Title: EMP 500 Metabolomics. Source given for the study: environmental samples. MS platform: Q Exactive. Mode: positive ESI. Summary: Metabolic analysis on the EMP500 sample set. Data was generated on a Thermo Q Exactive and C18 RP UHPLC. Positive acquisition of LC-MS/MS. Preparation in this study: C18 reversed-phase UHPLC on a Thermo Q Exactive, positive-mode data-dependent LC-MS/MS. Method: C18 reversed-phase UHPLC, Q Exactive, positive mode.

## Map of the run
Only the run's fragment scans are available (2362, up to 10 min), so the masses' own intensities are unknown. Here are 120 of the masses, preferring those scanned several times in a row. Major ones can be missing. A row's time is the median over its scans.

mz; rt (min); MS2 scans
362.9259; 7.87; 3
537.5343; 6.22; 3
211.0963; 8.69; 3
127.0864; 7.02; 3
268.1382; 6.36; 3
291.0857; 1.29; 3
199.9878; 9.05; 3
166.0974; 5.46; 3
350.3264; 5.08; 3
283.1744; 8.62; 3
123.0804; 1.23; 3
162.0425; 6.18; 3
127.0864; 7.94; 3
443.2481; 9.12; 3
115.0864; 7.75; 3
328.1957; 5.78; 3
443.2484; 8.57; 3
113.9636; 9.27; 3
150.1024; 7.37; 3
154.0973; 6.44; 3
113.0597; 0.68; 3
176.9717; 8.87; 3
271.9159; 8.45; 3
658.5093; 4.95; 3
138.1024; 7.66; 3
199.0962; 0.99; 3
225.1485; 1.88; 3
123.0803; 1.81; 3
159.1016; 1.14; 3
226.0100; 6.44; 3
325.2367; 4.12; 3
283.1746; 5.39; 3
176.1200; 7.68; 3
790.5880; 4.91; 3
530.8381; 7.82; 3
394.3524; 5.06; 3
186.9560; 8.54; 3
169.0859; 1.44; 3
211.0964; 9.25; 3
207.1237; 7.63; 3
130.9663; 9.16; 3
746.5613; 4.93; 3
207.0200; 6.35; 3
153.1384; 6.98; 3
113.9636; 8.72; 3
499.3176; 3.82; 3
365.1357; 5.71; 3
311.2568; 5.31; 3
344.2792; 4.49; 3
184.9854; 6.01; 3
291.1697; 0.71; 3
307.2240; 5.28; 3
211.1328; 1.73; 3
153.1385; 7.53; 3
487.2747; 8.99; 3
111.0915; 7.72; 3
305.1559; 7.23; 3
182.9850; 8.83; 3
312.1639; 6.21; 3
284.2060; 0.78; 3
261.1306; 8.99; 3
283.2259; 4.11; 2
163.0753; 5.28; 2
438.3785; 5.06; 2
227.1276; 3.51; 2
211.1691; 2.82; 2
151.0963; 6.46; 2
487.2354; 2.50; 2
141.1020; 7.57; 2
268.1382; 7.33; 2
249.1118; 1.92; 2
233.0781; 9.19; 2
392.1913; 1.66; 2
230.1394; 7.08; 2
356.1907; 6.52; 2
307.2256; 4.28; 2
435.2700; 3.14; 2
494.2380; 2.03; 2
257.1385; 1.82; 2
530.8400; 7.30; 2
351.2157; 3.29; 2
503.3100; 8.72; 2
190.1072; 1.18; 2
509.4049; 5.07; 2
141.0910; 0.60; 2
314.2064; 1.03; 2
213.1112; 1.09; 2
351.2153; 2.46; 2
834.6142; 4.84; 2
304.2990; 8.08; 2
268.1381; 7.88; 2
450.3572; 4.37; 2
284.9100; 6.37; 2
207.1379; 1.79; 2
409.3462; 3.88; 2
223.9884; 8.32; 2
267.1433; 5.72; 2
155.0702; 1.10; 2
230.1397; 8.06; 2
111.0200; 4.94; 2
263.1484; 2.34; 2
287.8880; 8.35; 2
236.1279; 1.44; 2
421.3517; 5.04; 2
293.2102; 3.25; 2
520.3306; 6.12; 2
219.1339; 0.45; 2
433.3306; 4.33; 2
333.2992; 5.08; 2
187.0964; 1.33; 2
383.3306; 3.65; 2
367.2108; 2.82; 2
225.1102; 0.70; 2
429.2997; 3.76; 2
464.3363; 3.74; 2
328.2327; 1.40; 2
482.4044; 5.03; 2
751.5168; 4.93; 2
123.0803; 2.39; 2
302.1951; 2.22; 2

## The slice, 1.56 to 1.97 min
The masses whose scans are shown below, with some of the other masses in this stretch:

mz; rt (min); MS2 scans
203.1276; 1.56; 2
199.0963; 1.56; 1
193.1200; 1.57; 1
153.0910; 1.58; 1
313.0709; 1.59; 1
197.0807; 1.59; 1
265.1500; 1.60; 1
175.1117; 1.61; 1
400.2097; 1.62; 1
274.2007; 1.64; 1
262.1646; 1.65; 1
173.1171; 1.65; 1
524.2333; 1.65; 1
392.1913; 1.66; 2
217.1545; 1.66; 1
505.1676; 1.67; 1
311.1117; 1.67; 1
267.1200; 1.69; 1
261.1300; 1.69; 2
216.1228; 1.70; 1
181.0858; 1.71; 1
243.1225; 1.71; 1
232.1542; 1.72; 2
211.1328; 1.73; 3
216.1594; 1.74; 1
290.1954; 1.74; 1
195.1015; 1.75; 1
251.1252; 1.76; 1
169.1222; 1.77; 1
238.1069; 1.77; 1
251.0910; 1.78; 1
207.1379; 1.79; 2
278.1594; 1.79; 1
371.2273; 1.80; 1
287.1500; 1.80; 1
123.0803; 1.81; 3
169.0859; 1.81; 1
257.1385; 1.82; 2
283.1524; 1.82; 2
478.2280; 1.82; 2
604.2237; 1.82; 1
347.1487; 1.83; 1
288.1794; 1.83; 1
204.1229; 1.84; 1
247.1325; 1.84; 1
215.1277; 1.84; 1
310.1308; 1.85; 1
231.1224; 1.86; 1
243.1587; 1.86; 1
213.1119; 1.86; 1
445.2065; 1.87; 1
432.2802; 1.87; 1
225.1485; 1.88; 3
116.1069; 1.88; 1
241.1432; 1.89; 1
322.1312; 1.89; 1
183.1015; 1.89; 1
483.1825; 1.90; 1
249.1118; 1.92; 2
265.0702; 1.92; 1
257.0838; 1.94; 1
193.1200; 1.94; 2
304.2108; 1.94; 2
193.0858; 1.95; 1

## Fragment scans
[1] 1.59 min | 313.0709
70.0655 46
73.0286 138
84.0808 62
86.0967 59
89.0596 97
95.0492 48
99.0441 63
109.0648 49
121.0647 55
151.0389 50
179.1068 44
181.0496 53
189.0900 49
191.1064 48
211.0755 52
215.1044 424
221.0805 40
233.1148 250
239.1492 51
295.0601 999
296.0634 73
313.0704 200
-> Neutral losses: H2O to 295.0601, SO3 to 233.1148. Fragments with one fitting formula: 99.0441 C5H7O2+, 89.0596 C4H9O2+, 86.0967 C5H12N+, 84.0808 C5H10N+, 73.0286 C3H5O2+. Formula candidates: C12H18NaO6S+ 0.12.

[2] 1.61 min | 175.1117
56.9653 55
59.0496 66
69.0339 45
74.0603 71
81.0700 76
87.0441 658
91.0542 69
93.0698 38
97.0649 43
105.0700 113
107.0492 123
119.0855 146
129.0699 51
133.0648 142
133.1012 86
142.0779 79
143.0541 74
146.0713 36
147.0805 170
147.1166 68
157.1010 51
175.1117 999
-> Ion formula C12H15O+; adduct and structure open.
Assigned peaks: m/z 59.0496 C3H7O+ | m/z 69.0339 C4H5O+ | m/z 81.0700 C6H9+ (loss of C6H6O) | m/z 91.0542 C7H7+ (loss of C5H8O) | m/z 93.0698 C7H9+ (loss of C5H6O) | m/z 97.0649 C6H9O+ (loss of C6H6) | m/z 105.0700 C8H9+ (loss of C4H6O) | m/z 107.0492 C7H7O+ (loss of C5H8) | m/z 119.0855 C9H11+ (loss of C3H4O) | m/z 129.0699 C10H9+ (loss of C2H6O) | m/z 133.0648 C9H9O+ (loss of C3H6) | m/z 133.1012 C10H13+ (loss of C2H2O) | m/z 142.0779 C11H10+• | m/z 147.0805 C10H11O+ (loss of C2H4) | m/z 147.1166 C11H15+ (loss of CO) | m/z 157.1010 C12H13+ (loss of H2O) | m/z 175.1117 C12H15O+ (precursor)

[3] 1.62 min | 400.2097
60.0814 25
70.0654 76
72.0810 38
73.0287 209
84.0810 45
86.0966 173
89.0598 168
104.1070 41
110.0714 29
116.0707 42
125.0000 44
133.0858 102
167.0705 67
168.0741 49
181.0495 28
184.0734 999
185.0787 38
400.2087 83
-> A weak lead: LPC 8:0;O, C16H34NO8P, [M+H]+. A better scan would help confirm this.
Assigned peaks: m/z 70.0654 C4H8N+ | m/z 73.0287 C3H5O2+ | m/z 84.0810 C5H10N+ | m/z 86.0966 C5H12N+ | m/z 89.0598 C4H9O2+ | m/z 104.1070 C5H14NO+ | m/z 116.0707 C5H10NO2+ | m/z 125.0000 C2H6O4P+ | m/z 133.0858 C6H13O3+ | m/z 167.0705 C9H11O3+ | m/z 184.0734 C5H15NO4P+ | m/z 400.2087 C16H35NO8P+ (precursor)

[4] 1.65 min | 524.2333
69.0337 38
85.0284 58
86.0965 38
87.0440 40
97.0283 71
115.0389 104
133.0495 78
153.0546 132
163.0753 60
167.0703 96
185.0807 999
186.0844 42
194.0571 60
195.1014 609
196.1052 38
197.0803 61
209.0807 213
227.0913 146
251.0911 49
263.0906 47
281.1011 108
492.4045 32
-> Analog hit: 2-[(3,4,5-trihydroxyoxan-2-yl)oxymethyl]-6-(3,4,5-trimethoxyphenoxy)oxane-3,4,5-triol | COc1cc(OC2OC(COC3OCC(O)C(O)C3O)C(O)C(O)C2O)cc(OC)c1OC | [M+NH4]+ | delta +28.0313 | +C2H4. Ion C22H38NO13+, neutral C22H34O13. The formula is firmer than the structure.
Assigned peaks: m/z 69.0337 C4H5O+ | m/z 85.0284 C4H5O2+ | m/z 87.0440 C4H7O2+ | m/z 97.0283 C5H5O2+ | m/z 115.0389 C5H7O3+ | m/z 133.0495 C5H9O4+ | m/z 153.0546 C8H9O3+ | m/z 167.0703 C9H11O3+ | m/z 185.0807 C9H13O4+ | m/z 195.1014 C11H15O3+ | m/z 197.0803 C10H13O4+ | m/z 209.0807 C11H13O4+ | m/z 227.0913 C11H15O5+ | m/z 251.0911 C13H15O5+ | m/z 263.0906 C14H15O5+ | m/z 281.1011 C14H17O6+

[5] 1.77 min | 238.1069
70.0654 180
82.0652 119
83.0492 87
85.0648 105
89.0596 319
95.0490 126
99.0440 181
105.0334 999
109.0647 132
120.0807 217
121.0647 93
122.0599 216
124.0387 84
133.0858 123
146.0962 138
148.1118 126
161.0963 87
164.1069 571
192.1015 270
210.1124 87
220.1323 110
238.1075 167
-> Likely formula C12H15NO4 ([M+H]+, ion C12H16NO4+).
Ranked candidates for C12H15NO4 [M+H]+: CC1OC(=O)Cn2c(C=O)ccc2C(O)C1C 8% | CC1OC(=O)C(n2c(C=O)ccc2CO)C1C 4% | CC(C)=CC=C1C=C(C(=O)O)NC(C(=O)O)C1 4% | something else 84%
Assigned peaks: m/z 70.0654 C4H8N+ | m/z 82.0652 C5H8N+ | m/z 83.0492 C5H7O+ | m/z 85.0648 C5H9O+ | m/z 89.0596 C4H9O2+ | m/z 95.0490 C6H7O+ | m/z 99.0440 C5H7O2+ | m/z 105.0334 C7H5O+ | m/z 109.0647 C7H9O+ | m/z 120.0807 C8H10N+ | m/z 121.0647 C8H9O+ | m/z 122.0599 C7H8NO+ | m/z 124.0387 C6H6NO2+ | m/z 133.0858 C6H13O3+ | m/z 146.0962 C10H12N+ (loss of C2H4O4) | m/z 148.1118 C10H14N+ (loss of C2H2O4) | m/z 161.0963 C11H13O+ (loss of CH3NO3) | m/z 164.1069 C10H14NO+ (loss of C2H2O3) | m/z 192.1015 C11H14NO2+ (loss of CH2O2) | m/z 210.1124 C11H16NO3+ (loss of CO) | m/z 238.1075 C12H16NO4+ (precursor)

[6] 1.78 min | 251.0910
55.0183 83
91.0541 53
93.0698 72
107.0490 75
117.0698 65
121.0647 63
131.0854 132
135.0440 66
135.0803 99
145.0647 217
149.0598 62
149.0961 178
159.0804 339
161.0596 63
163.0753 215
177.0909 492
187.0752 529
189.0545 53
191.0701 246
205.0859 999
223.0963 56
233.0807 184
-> Ion formula C13H15O5+; adduct and structure open.
Assigned peaks: m/z 55.0183 C3H3O+ | m/z 91.0541 C7H7+ | m/z 93.0698 C7H9+ | m/z 107.0490 C7H7O+ | m/z 117.0698 C9H9+ | m/z 121.0647 C8H9O+ | m/z 131.0854 C10H11+ | m/z 135.0440 C8H7O2+ | m/z 135.0803 C9H11O+ | m/z 145.0647 C10H9O+ | m/z 149.0598 C9H9O2+ | m/z 149.0961 C10H13O+ | m/z 159.0804 C11H11O+ (loss of C2H4O4) | m/z 161.0596 C10H9O2+ (loss of C3H6O3) | m/z 163.0753 C10H11O2+ (loss of C3H4O3) | m/z 177.0909 C11H13O2+ (loss of C2H2O3) | m/z 187.0752 C12H11O2+ (loss of CH2O2 + H2O) | m/z 189.0545 C11H9O3+ (loss of C2H6O2) | m/z 191.0701 C11H11O3+ (loss of C2H4O2) | m/z 205.0859 C12H13O3+ (loss of CH2O2) | m/z 223.0963 C12H15O4+ (loss of CO) | m/z 233.0807 C13H13O4+ (loss of H2O)

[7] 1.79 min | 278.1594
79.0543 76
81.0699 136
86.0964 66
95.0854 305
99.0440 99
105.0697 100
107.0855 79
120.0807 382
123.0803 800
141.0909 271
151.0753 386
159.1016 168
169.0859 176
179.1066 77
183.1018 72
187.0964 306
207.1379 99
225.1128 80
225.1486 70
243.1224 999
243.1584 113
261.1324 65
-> Ion formula C12H24NO6+; adduct and structure open.
Assigned peaks: m/z 79.0543 C6H7+ | m/z 81.0699 C6H9+ | m/z 95.0854 C7H11+ | m/z 99.0440 C5H7O2+ | m/z 105.0697 C8H9+ | m/z 107.0855 C8H11+ | m/z 123.0803 C8H11O+ | m/z 141.0909 C8H13O2+ | m/z 151.0753 C9H11O2+ | m/z 159.1016 C8H15O3+ | m/z 169.0859 C9H13O3+ | m/z 179.1066 C11H15O2+ | m/z 183.1018 C10H15O3+ | m/z 187.0964 C9H15O4+ (loss of C3H9NO2) | m/z 225.1128 C12H17O4+ (loss of 2 H2O + NH3) | m/z 243.1224 C12H19O5+ (loss of H2O + NH3) | m/z 261.1324 C12H21O6+ (loss of NH3)

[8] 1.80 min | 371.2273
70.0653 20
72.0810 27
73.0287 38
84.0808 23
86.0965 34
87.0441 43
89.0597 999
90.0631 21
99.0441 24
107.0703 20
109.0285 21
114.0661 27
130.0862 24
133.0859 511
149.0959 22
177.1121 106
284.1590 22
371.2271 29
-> [M+H]+ of C16H34O9, probably Octaethylene glycol, OCCOCCOCCOCCOCCOCCOCCOCCO. Class: Organooxygen compounds.
Ranked candidates for C16H34O9 [M+H]+: Octaethylene glycol, OCCOCCOCCOCCOCCOCCOCCOCCO 71% | something else 29%
Assigned peaks: m/z 87.0441 C4H7O2+ | m/z 89.0597 C4H9O2+ | m/z 133.0859 C6H13O3+ | m/z 177.1121 C8H17O4+ | m/z 371.2271 C16H35O9+ (precursor)

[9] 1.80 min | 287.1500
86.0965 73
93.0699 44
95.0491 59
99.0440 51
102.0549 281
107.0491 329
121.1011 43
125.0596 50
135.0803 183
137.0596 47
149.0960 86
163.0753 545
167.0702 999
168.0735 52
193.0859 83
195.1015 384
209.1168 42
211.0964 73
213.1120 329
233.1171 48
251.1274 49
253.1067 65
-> Likely formula C14H22O6 ([M+H]+, ion C14H23O6+).
Ranked candidates for C14H22O6 [M+H]+: COc1cc(CCCO)cc(OC)c1OC(CO)CO 13% | something else 87%
Assigned peaks: m/z 93.0699 C7H9+ | m/z 95.0491 C6H7O+ | m/z 99.0440 C5H7O2+ | m/z 107.0491 C7H7O+ | m/z 121.1011 C9H13+ | m/z 125.0596 C7H9O2+ | m/z 135.0803 C9H11O+ | m/z 137.0596 C8H9O2+ | m/z 149.0960 C10H13O+ | m/z 167.0702 C9H11O3+ | m/z 193.0859 C11H13O3+ | m/z 195.1015 C11H15O3+ (loss of C3H8O3) | m/z 209.1168 C12H17O3+ (loss of C2H6O3) | m/z 211.0964 C11H15O4+ (loss of C3H8O2) | m/z 213.1120 C11H17O4+ (loss of C3H6O2) | m/z 233.1171 C14H17O3+ (loss of 3 H2O) | m/z 251.1274 C14H19O4+ (loss of 2 H2O) | m/z 253.1067 C13H17O5+

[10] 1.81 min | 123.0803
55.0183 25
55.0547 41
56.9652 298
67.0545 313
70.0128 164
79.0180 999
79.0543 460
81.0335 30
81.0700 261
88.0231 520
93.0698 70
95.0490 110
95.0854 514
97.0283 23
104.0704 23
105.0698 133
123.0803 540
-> Likely formula C8H10O ([M+H]+, ion C8H11O+).
Assigned peaks: m/z 55.0547 C4H7+ (loss of C4H4O) | m/z 67.0545 C5H7+ (loss of C3H4O) | m/z 79.0180 C5H3O+ (loss of C3H8) | m/z 79.0543 C6H7+ (loss of C2H4O) | m/z 81.0700 C6H9+ (loss of C2H2O) | m/z 93.0698 C7H9+ (loss of CH2O) | m/z 95.0490 C6H7O+ (loss of C2H4) | m/z 95.0854 C7H11+ (loss of CO) | m/z 105.0698 C8H9+ (loss of H2O) | m/z 123.0803 C8H11O+ (precursor)

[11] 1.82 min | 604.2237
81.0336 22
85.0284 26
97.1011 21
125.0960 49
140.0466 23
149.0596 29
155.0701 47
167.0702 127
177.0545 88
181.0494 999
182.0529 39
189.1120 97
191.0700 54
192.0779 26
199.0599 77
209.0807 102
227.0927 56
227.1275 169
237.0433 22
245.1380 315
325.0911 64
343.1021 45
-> Tentatively COc1cc(C(=O)OCC2OC(OC(CO)C(O)c3cc(OC)c(O)c(OC)c3)C(O)C(O)C2O)cc(OC)c1O or a related isomer (C26H34O15, [M+NH4]+). Class: Tannins.
Ranked candidates for C26H34O15 [M+NH4]+: COc1cc(C(=O)OCC2OC(OC(CO)C(O)c3cc(OC)c(O)c(OC)c3)C(O)C(O)C2O)cc(OC)c1O 34% | COc1cc(C(=O)OCC2OC(Oc3c(OC)cc(C(O)C(O)CO)cc3OC)C(O)C(O)C2O)cc(OC)c1O (in silico) 4% | something else 62%
Assigned peaks: m/z 125.0960 C8H13O+ | m/z 155.0701 C8H11O3+ | m/z 167.0702 C9H11O3+ | m/z 177.0545 C10H9O3+ | m/z 181.0494 C9H9O4+ | m/z 189.1120 C9H17O4+ | m/z 191.0700 C11H11O3+ | m/z 199.0599 C9H11O5+ | m/z 209.0807 C11H13O4+ | m/z 227.1275 C12H19O4+ | m/z 245.1380 C12H21O5+ | m/z 325.0911 C15H17O8+ | m/z 343.1021 C15H19O9+

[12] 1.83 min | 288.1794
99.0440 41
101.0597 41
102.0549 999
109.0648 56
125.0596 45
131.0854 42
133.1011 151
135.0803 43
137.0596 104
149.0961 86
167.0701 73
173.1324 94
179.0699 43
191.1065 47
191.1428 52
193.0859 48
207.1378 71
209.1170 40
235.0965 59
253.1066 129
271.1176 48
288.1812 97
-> Tentative composition C14H26NO5+.
Assigned peaks: m/z 99.0440 C5H7O2+ | m/z 101.0597 C5H9O2+ | m/z 102.0549 C4H8NO2+ | m/z 109.0648 C7H9O+ | m/z 125.0596 C7H9O2+ | m/z 131.0854 C10H11+ | m/z 133.1011 C10H13+ | m/z 135.0803 C9H11O+ | m/z 137.0596 C8H9O2+ | m/z 149.0961 C10H13O+ | m/z 173.1324 C13H17+ | m/z 191.1065 C12H15O2+ | m/z 191.1428 C13H19O+ | m/z 193.0859 C11H13O3+ | m/z 207.1378 C13H19O2+ | m/z 209.1170 C12H17O3+ | m/z 288.1812 C14H26NO5+ (precursor)

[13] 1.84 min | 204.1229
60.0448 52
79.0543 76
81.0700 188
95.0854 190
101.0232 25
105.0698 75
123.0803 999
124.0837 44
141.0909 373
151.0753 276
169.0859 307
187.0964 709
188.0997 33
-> Ion formula C9H18NO4+; adduct and structure open.
Assigned peaks: m/z 79.0543 C6H7+ | m/z 81.0700 C6H9+ | m/z 95.0854 C7H11+ | m/z 105.0698 C8H9+ | m/z 123.0803 C8H11O+ | m/z 141.0909 C8H13O2+ (loss of CH5NO2) | m/z 151.0753 C9H11O2+ (loss of 2 H2O + NH3) | m/z 169.0859 C9H13O3+ (loss of H2O + NH3) | m/z 187.0964 C9H15O4+ (loss of NH3)

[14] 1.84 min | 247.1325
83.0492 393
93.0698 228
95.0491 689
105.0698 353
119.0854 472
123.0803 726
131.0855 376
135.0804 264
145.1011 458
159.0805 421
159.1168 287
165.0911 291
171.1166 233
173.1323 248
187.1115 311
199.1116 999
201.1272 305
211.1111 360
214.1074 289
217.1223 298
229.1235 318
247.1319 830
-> Ion formula C15H19O3+; adduct and structure open.
Assigned peaks: m/z 83.0492 C5H7O+ | m/z 93.0698 C7H9+ | m/z 95.0491 C6H7O+ | m/z 105.0698 C8H9+ | m/z 119.0854 C9H11+ | m/z 123.0803 C8H11O+ | m/z 131.0855 C10H11+ | m/z 135.0804 C9H11O+ | m/z 145.1011 C11H13+ | m/z 159.0805 C11H11O+ (loss of C4H8O2) | m/z 159.1168 C12H15+ (loss of C3H4O3) | m/z 165.0911 C10H13O2+ (loss of C5H6O) | m/z 171.1166 C13H15+ (loss of C2H4O3) | m/z 173.1323 C13H17+ (loss of C2H2O3) | m/z 187.1115 C13H15O+ (loss of C2H4O2) | m/z 199.1116 C14H15O+ (loss of CH4O2) | m/z 201.1272 C14H17O+ (loss of CH2O2) | m/z 211.1111 C15H15O+ (loss of 2 H2O) | m/z 217.1223 C14H17O2+ (loss of CH2O) | m/z 247.1319 C15H19O3+ (precursor)

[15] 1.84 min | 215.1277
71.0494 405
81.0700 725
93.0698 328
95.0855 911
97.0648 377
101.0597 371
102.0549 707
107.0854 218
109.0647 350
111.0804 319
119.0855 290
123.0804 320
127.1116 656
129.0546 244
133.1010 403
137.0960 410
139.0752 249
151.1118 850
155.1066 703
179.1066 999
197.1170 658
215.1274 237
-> Ion formula C11H19O4+; adduct and structure open. Possibly formed in the source.
Assigned peaks: m/z 71.0494 C4H7O+ | m/z 81.0700 C6H9+ | m/z 93.0698 C7H9+ | m/z 95.0855 C7H11+ | m/z 97.0648 C6H9O+ | m/z 101.0597 C5H9O2+ | m/z 107.0854 C8H11+ | m/z 109.0647 C7H9O+ | m/z 111.0804 C7H11O+ | m/z 119.0855 C9H11+ | m/z 123.0804 C8H11O+ (loss of C3H8O3) | m/z 127.1116 C8H15O+ (loss of C3H4O3) | m/z 129.0546 C6H9O3+ (loss of C5H10O) | m/z 133.1010 C10H13+ | m/z 137.0960 C9H13O+ (loss of C2H6O3) | m/z 139.0752 C8H11O2+ (loss of C3H8O2) | m/z 151.1118 C10H15O+ (loss of CH2O2 + H2O) | m/z 155.1066 C9H15O2+ (loss of C2H4O2) | m/z 179.1066 C11H15O2+ (loss of 2 H2O) | m/z 197.1170 C11H17O3+ (loss of H2O) | m/z 215.1274 C11H19O4+ (precursor)

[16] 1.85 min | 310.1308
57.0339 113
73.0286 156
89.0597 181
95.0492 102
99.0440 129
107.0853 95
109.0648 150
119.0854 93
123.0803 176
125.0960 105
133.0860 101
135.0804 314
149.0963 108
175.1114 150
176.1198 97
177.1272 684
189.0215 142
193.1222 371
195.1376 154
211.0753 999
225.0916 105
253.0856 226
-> Fragments with one fitting formula: 149.0963 C10H13O+, 135.0804 C9H11O+, 133.0860 C6H13O3+, 125.0960 C8H13O+, 123.0803 C8H11O+, 119.0854 C9H11+, 109.0648 C7H9O+, 107.0853 C8H11+, 99.0440 C5H7O2+, 95.0492 C6H7O+, 89.0597 C4H9O2+, 73.0286 C3H5O2+, 57.0339 C3H5O+.

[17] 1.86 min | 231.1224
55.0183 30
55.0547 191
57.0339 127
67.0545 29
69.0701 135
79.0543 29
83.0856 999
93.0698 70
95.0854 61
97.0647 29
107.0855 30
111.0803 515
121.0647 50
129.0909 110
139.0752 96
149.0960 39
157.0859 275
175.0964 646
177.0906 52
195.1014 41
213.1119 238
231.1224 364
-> Likely formula C11H18O5 ([M+H]+, ion C11H19O5+).
Ranked candidates for C11H18O5 [M+H]+: 8-(oxiran-2-ylmethoxy)-8-oxooctanoic acid, O=C(O)CCCCCCC(=O)OCC1CO1 28% | something else 72%
Assigned peaks: m/z 55.0547 C4H7+ | m/z 57.0339 C3H5O+ | m/z 69.0701 C5H9+ | m/z 83.0856 C6H11+ | m/z 93.0698 C7H9+ | m/z 95.0854 C7H11+ | m/z 111.0803 C7H11O+ | m/z 121.0647 C8H9O+ | m/z 129.0909 C7H13O2+ | m/z 139.0752 C8H11O2+ (loss of C3H8O3) | m/z 157.0859 C8H13O3+ (loss of C3H6O2) | m/z 175.0964 C8H15O4+ (loss of C3H4O) | m/z 177.0906 C11H13O2+ (loss of 3 H2O) | m/z 195.1014 C11H15O3+ (loss of 2 H2O) | m/z 213.1119 C11H17O4+ (loss of H2O) | m/z 231.1224 C11H19O5+ (precursor)

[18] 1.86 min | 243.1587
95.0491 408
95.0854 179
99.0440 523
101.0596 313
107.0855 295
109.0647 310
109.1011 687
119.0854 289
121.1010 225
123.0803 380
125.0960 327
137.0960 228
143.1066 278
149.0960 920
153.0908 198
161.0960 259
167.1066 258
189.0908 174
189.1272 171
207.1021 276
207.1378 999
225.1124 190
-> Likely formula C13H22O4 ([M+H]+, ion C13H23O4+).
Assigned peaks: m/z 95.0491 C6H7O+ | m/z 95.0854 C7H11+ | m/z 99.0440 C5H7O2+ | m/z 101.0596 C5H9O2+ | m/z 107.0855 C8H11+ | m/z 109.0647 C7H9O+ | m/z 109.1011 C8H13+ | m/z 119.0854 C9H11+ | m/z 121.1010 C9H13+ | m/z 123.0803 C8H11O+ | m/z 125.0960 C8H13O+ | m/z 137.0960 C9H13O+ | m/z 143.1066 C8H15O2+ | m/z 149.0960 C10H13O+ | m/z 153.0908 C9H13O2+ (loss of C4H10O2) | m/z 161.0960 C11H13O+ | m/z 167.1066 C10H15O2+ (loss of C3H8O2) | m/z 189.1272 C13H17O+ (loss of 3 H2O) | m/z 207.1378 C13H19O2+ (loss of 2 H2O)

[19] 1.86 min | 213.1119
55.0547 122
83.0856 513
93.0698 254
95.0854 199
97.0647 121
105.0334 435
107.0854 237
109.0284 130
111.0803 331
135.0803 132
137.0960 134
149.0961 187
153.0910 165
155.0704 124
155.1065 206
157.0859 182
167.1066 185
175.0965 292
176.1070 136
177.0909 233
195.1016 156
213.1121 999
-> Ion formula C11H17O4+; adduct and structure open.
Assigned peaks: m/z 55.0547 C4H7+ | m/z 83.0856 C6H11+ | m/z 93.0698 C7H9+ | m/z 95.0854 C7H11+ | m/z 97.0647 C6H9O+ | m/z 105.0334 C7H5O+ | m/z 107.0854 C8H11+ | m/z 109.0284 C6H5O2+ | m/z 111.0803 C7H11O+ | m/z 135.0803 C9H11O+ (loss of C2H6O3) | m/z 137.0960 C9H13O+ (loss of C2H4O3) | m/z 149.0961 C10H13O+ (loss of CH2O2 + H2O) | m/z 153.0910 C9H13O2+ (loss of C2H4O2) | m/z 155.0704 C8H11O3+ (loss of C3H6O) | m/z 155.1065 C9H15O2+ (loss of C2H2O2) | m/z 157.0859 C8H13O3+ (loss of C3H4O) | m/z 167.1066 C10H15O2+ (loss of CH2O2) | m/z 175.0965 C8H15O4+ (loss of C3H2) | m/z 177.0909 C11H13O2+ (loss of 2 H2O) | m/z 195.1016 C11H15O3+ (loss of H2O) | m/z 213.1121 C11H17O4+ (precursor)

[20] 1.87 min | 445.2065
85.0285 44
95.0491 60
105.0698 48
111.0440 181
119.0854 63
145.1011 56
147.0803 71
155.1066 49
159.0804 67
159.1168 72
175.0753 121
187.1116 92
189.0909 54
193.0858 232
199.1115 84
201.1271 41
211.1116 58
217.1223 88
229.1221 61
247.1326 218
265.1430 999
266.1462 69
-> C21H32O10, [M+H]+, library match (level 2). SMILES CC(C=CC1(O)C2(C)COC1(C)CC(OC1OC(CO)C(O)C(O)C1O)C2)=CC(=O)O No standard was run, so an isomer is possible. Belongs to Lipids and lipid-like molecules > Prenol lipids.
Assigned peaks: m/z 85.0285 C4H5O2+ | m/z 95.0491 C6H7O+ | m/z 105.0698 C8H9+ | m/z 111.0440 C6H7O2+ | m/z 119.0854 C9H11+ | m/z 145.1011 C11H13+ | m/z 147.0803 C10H11O+ | m/z 159.0804 C11H11O+ | m/z 159.1168 C12H15+ | m/z 175.0753 C11H11O2+ | m/z 187.1116 C13H15O+ | m/z 189.0909 C12H13O2+ | m/z 193.0858 C11H13O3+ | m/z 199.1115 C14H15O+ | m/z 201.1271 C14H17O+ | m/z 211.1116 C15H15O+ | m/z 217.1223 C14H17O2+ | m/z 229.1221 C15H17O2+ | m/z 247.1326 C15H19O3+ | m/z 265.1430 C15H21O4+

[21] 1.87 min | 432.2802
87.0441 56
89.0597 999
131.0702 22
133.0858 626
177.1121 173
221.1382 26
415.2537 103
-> [M+NH4]+ of C18H38O10, probably Nonaethylene glycol, OCCOCCOCCOCCOCCOCCOCCOCCOCCO. Class: Organooxygen compounds.
Ranked candidates for C18H38O10 [M+NH4]+: Nonaethylene glycol, OCCOCCOCCOCCOCCOCCOCCOCCOCCO 88% | something else 12%
Assigned peaks: m/z 87.0441 C4H7O2+ | m/z 89.0597 C4H9O2+ | m/z 133.0858 C6H13O3+ | m/z 177.1121 C8H17O4+ | m/z 415.2537 C18H39O10+ (loss of NH3)

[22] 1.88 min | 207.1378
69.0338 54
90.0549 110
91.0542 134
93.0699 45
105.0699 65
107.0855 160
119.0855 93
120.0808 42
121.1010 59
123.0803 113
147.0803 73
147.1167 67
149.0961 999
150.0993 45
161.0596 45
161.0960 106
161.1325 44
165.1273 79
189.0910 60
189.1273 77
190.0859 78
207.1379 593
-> Appears at about the same time as scan 18, and together they fit one molecule, C13H22O4, as [M+H]+ there and [M+H-2H2O]+ here. The ion is then C13H19O2+.
Assigned peaks: m/z 69.0338 C4H5O+ | m/z 91.0542 C7H7+ | m/z 93.0699 C7H9+ | m/z 105.0699 C8H9+ | m/z 107.0855 C8H11+ | m/z 119.0855 C9H11+ (loss of C4H8O2) | m/z 121.1010 C9H13+ (loss of C4H6O2) | m/z 123.0803 C8H11O+ (loss of C5H8O) | m/z 147.0803 C10H11O+ (loss of C3H8O) | m/z 147.1167 C11H15+ (loss of C2H4O2) | m/z 149.0961 C10H13O+ (loss of C3H6O) | m/z 161.0960 C11H13O+ (loss of C2H6O) | m/z 161.1325 C12H17+ (loss of CH2O2) | m/z 165.1273 C11H17O+ (loss of C2H2O) | m/z 189.1273 C13H17O+ (loss of H2O) | m/z 207.1379 C13H19O2+ (precursor)

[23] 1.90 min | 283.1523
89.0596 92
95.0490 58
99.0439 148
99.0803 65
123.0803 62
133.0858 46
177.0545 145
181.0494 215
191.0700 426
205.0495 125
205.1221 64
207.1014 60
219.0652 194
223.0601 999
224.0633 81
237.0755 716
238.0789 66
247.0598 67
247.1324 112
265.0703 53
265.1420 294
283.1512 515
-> Neutral losses: H2O to 265.1420, 2 H2O to 247.1324. Fragments with one fitting formula: 123.0803 C8H11O+, 99.0803 C6H11O+, 99.0439 C5H7O2+, 95.0490 C6H7O+, 89.0596 C4H9O2+.

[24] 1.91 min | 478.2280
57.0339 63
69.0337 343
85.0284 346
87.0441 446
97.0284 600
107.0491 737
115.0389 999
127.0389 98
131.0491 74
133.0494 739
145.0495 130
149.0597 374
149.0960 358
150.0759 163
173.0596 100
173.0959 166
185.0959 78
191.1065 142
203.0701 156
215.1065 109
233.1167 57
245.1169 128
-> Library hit: CC(CCc1ccc(O)cc1)OC1OC(COC2OCC(O)(CO)C2O)C(O)C(O)C1O; C21H32O11; [M+NH4]+. Isomers are not excluded. Class: Lipids and lipid-like molecules / Fatty Acyls.
Assigned peaks: m/z 57.0339 C3H5O+ | m/z 69.0337 C4H5O+ | m/z 85.0284 C4H5O2+ | m/z 87.0441 C4H7O2+ | m/z 97.0284 C5H5O2+ | m/z 107.0491 C7H7O+ | m/z 115.0389 C5H7O3+ | m/z 127.0389 C6H7O3+ | m/z 131.0491 C9H7O+ | m/z 133.0494 C5H9O4+ | m/z 145.0495 C6H9O4+ | m/z 149.0597 C9H9O2+ | m/z 149.0960 C10H13O+ | m/z 150.0759 C5H12NO4+ | m/z 173.0596 C11H9O2+ | m/z 173.0959 C12H13O+ | m/z 185.0959 C13H13O+ | m/z 191.1065 C12H15O2+ | m/z 203.0701 C12H11O3+ | m/z 215.1065 C14H15O2+ | m/z 233.1167 C14H17O3+ | m/z 245.1169 C15H17O3+

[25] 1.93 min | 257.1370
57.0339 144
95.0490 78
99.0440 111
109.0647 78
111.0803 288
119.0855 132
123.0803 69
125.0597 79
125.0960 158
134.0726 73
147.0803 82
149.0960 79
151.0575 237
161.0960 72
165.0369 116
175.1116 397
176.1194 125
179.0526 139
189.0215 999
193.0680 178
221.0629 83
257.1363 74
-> Tentative composition C13H21O5+. Another ion of the same compound would help confirm this. Some main peaks are unassigned, so the spectrum may be mixed.

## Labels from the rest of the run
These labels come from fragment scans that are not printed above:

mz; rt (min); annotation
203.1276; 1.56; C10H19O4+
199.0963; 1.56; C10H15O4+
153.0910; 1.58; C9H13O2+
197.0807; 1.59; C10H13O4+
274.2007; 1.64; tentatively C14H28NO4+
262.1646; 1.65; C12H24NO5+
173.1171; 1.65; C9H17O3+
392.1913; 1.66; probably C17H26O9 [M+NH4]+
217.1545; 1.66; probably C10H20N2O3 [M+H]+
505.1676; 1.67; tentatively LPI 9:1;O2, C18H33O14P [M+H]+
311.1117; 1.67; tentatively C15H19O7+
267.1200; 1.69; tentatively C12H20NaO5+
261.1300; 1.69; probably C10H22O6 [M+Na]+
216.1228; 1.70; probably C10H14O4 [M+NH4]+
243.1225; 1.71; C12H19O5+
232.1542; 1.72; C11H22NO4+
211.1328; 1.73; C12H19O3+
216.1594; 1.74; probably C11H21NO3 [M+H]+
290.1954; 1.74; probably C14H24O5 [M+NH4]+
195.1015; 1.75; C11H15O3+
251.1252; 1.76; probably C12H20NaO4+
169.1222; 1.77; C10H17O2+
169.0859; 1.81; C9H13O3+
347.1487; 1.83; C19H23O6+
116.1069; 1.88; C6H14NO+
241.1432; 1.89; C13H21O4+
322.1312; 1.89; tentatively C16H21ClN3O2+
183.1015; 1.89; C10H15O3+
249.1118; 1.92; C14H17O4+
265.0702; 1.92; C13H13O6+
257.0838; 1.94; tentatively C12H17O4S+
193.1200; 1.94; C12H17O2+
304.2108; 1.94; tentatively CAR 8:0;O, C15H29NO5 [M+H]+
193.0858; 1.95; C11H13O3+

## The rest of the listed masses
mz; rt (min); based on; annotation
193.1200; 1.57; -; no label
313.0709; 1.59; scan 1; no label
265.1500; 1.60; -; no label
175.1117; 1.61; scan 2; C12H15O+
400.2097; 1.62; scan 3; tentatively LPC 8:0;O, C16H34NO8P [M+H]+
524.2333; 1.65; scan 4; probably C22H34O13 [M+NH4]+
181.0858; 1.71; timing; probably [M+H-H2O]+ of the molecule that gives 216.1228 (C10H14O4)
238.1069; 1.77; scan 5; probably C12H15NO4 [M+H]+
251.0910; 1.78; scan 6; C13H15O5+
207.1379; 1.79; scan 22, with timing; probably [M+H-2H2O]+ of the molecule that gives 243.1587 (C13H22O4)
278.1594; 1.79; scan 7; C12H24NO6+
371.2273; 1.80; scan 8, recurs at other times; likely Octaethylene glycol, C16H34O9 [M+H]+, usually a lab contaminant (perhaps background, or a peak's tail)
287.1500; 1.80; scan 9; probably C14H22O6 [M+H]+
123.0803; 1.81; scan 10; probably C8H10O [M+H]+
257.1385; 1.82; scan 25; tentatively C13H21O5+ (the spectrum may be mixed)
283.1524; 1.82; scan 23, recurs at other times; no label (perhaps background, or a peak's tail)
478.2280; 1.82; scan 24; putatively CC(CCc1ccc(O)cc1)OC1OC(COC2OCC(O)(CO)C2O)C(O)C(O)C1O or an isomer, C21H32O11 [M+NH4]+
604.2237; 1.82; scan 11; tentatively COc1cc(C(=O)OCC2OC(OC(CO)C(O)c3cc(OC)c(O)c(OC)c3)C(O)C(O)C2O)cc(OC)c1O or an isomer, C26H34O15 [M+NH4]+
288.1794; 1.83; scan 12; tentatively C14H26NO5+
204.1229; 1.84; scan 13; C9H18NO4+
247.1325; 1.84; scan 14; C15H19O3+
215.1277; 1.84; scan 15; C11H19O4+
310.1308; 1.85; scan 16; no label
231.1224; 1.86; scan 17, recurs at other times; probably C11H18O5 [M+H]+ (perhaps background, or a peak's tail)
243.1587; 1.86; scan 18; probably C13H22O4 [M+H]+
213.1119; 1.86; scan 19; C11H17O4+
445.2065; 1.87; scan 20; putatively CC(C=CC1(O)C2(C)COC1(C)CC(OC1OC(CO)C(O)C(O)C1O)C2)=CC(=O)O or an isomer, C21H32O10 [M+H]+
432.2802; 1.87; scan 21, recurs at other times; likely Nonaethylene glycol, C18H38O10 [M+NH4]+, usually a lab contaminant (perhaps background, or a peak's tail)
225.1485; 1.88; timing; probably [M+H-H2O]+ of the molecule that gives 243.1587 (C13H22O4)
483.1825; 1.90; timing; probably [M+Na]+ of the molecule that gives 478.2280 (C21H32O11)

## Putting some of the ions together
- At 1.70 min, 2 masses probably come from one molecule, C10H14O4: 216.1228 [M+NH4]+ and 181.0858 [M+H-H2O]+.
- At 1.82 min, 2 masses probably come from one molecule, putatively CC(CCc1ccc(O)cc1)OC1OC(COC2OCC(O)(CO)C2O)C(O)C(O)C1O or an isomer (C21H32O11): 478.2280 [M+NH4]+ and 483.1825 [M+Na]+.
- At 1.86 min, 3 masses probably come from one molecule, C13H22O4: 243.1587 [M+H]+, 225.1485 [M+H-H2O]+ and 207.1379 [M+H-2H2O]+.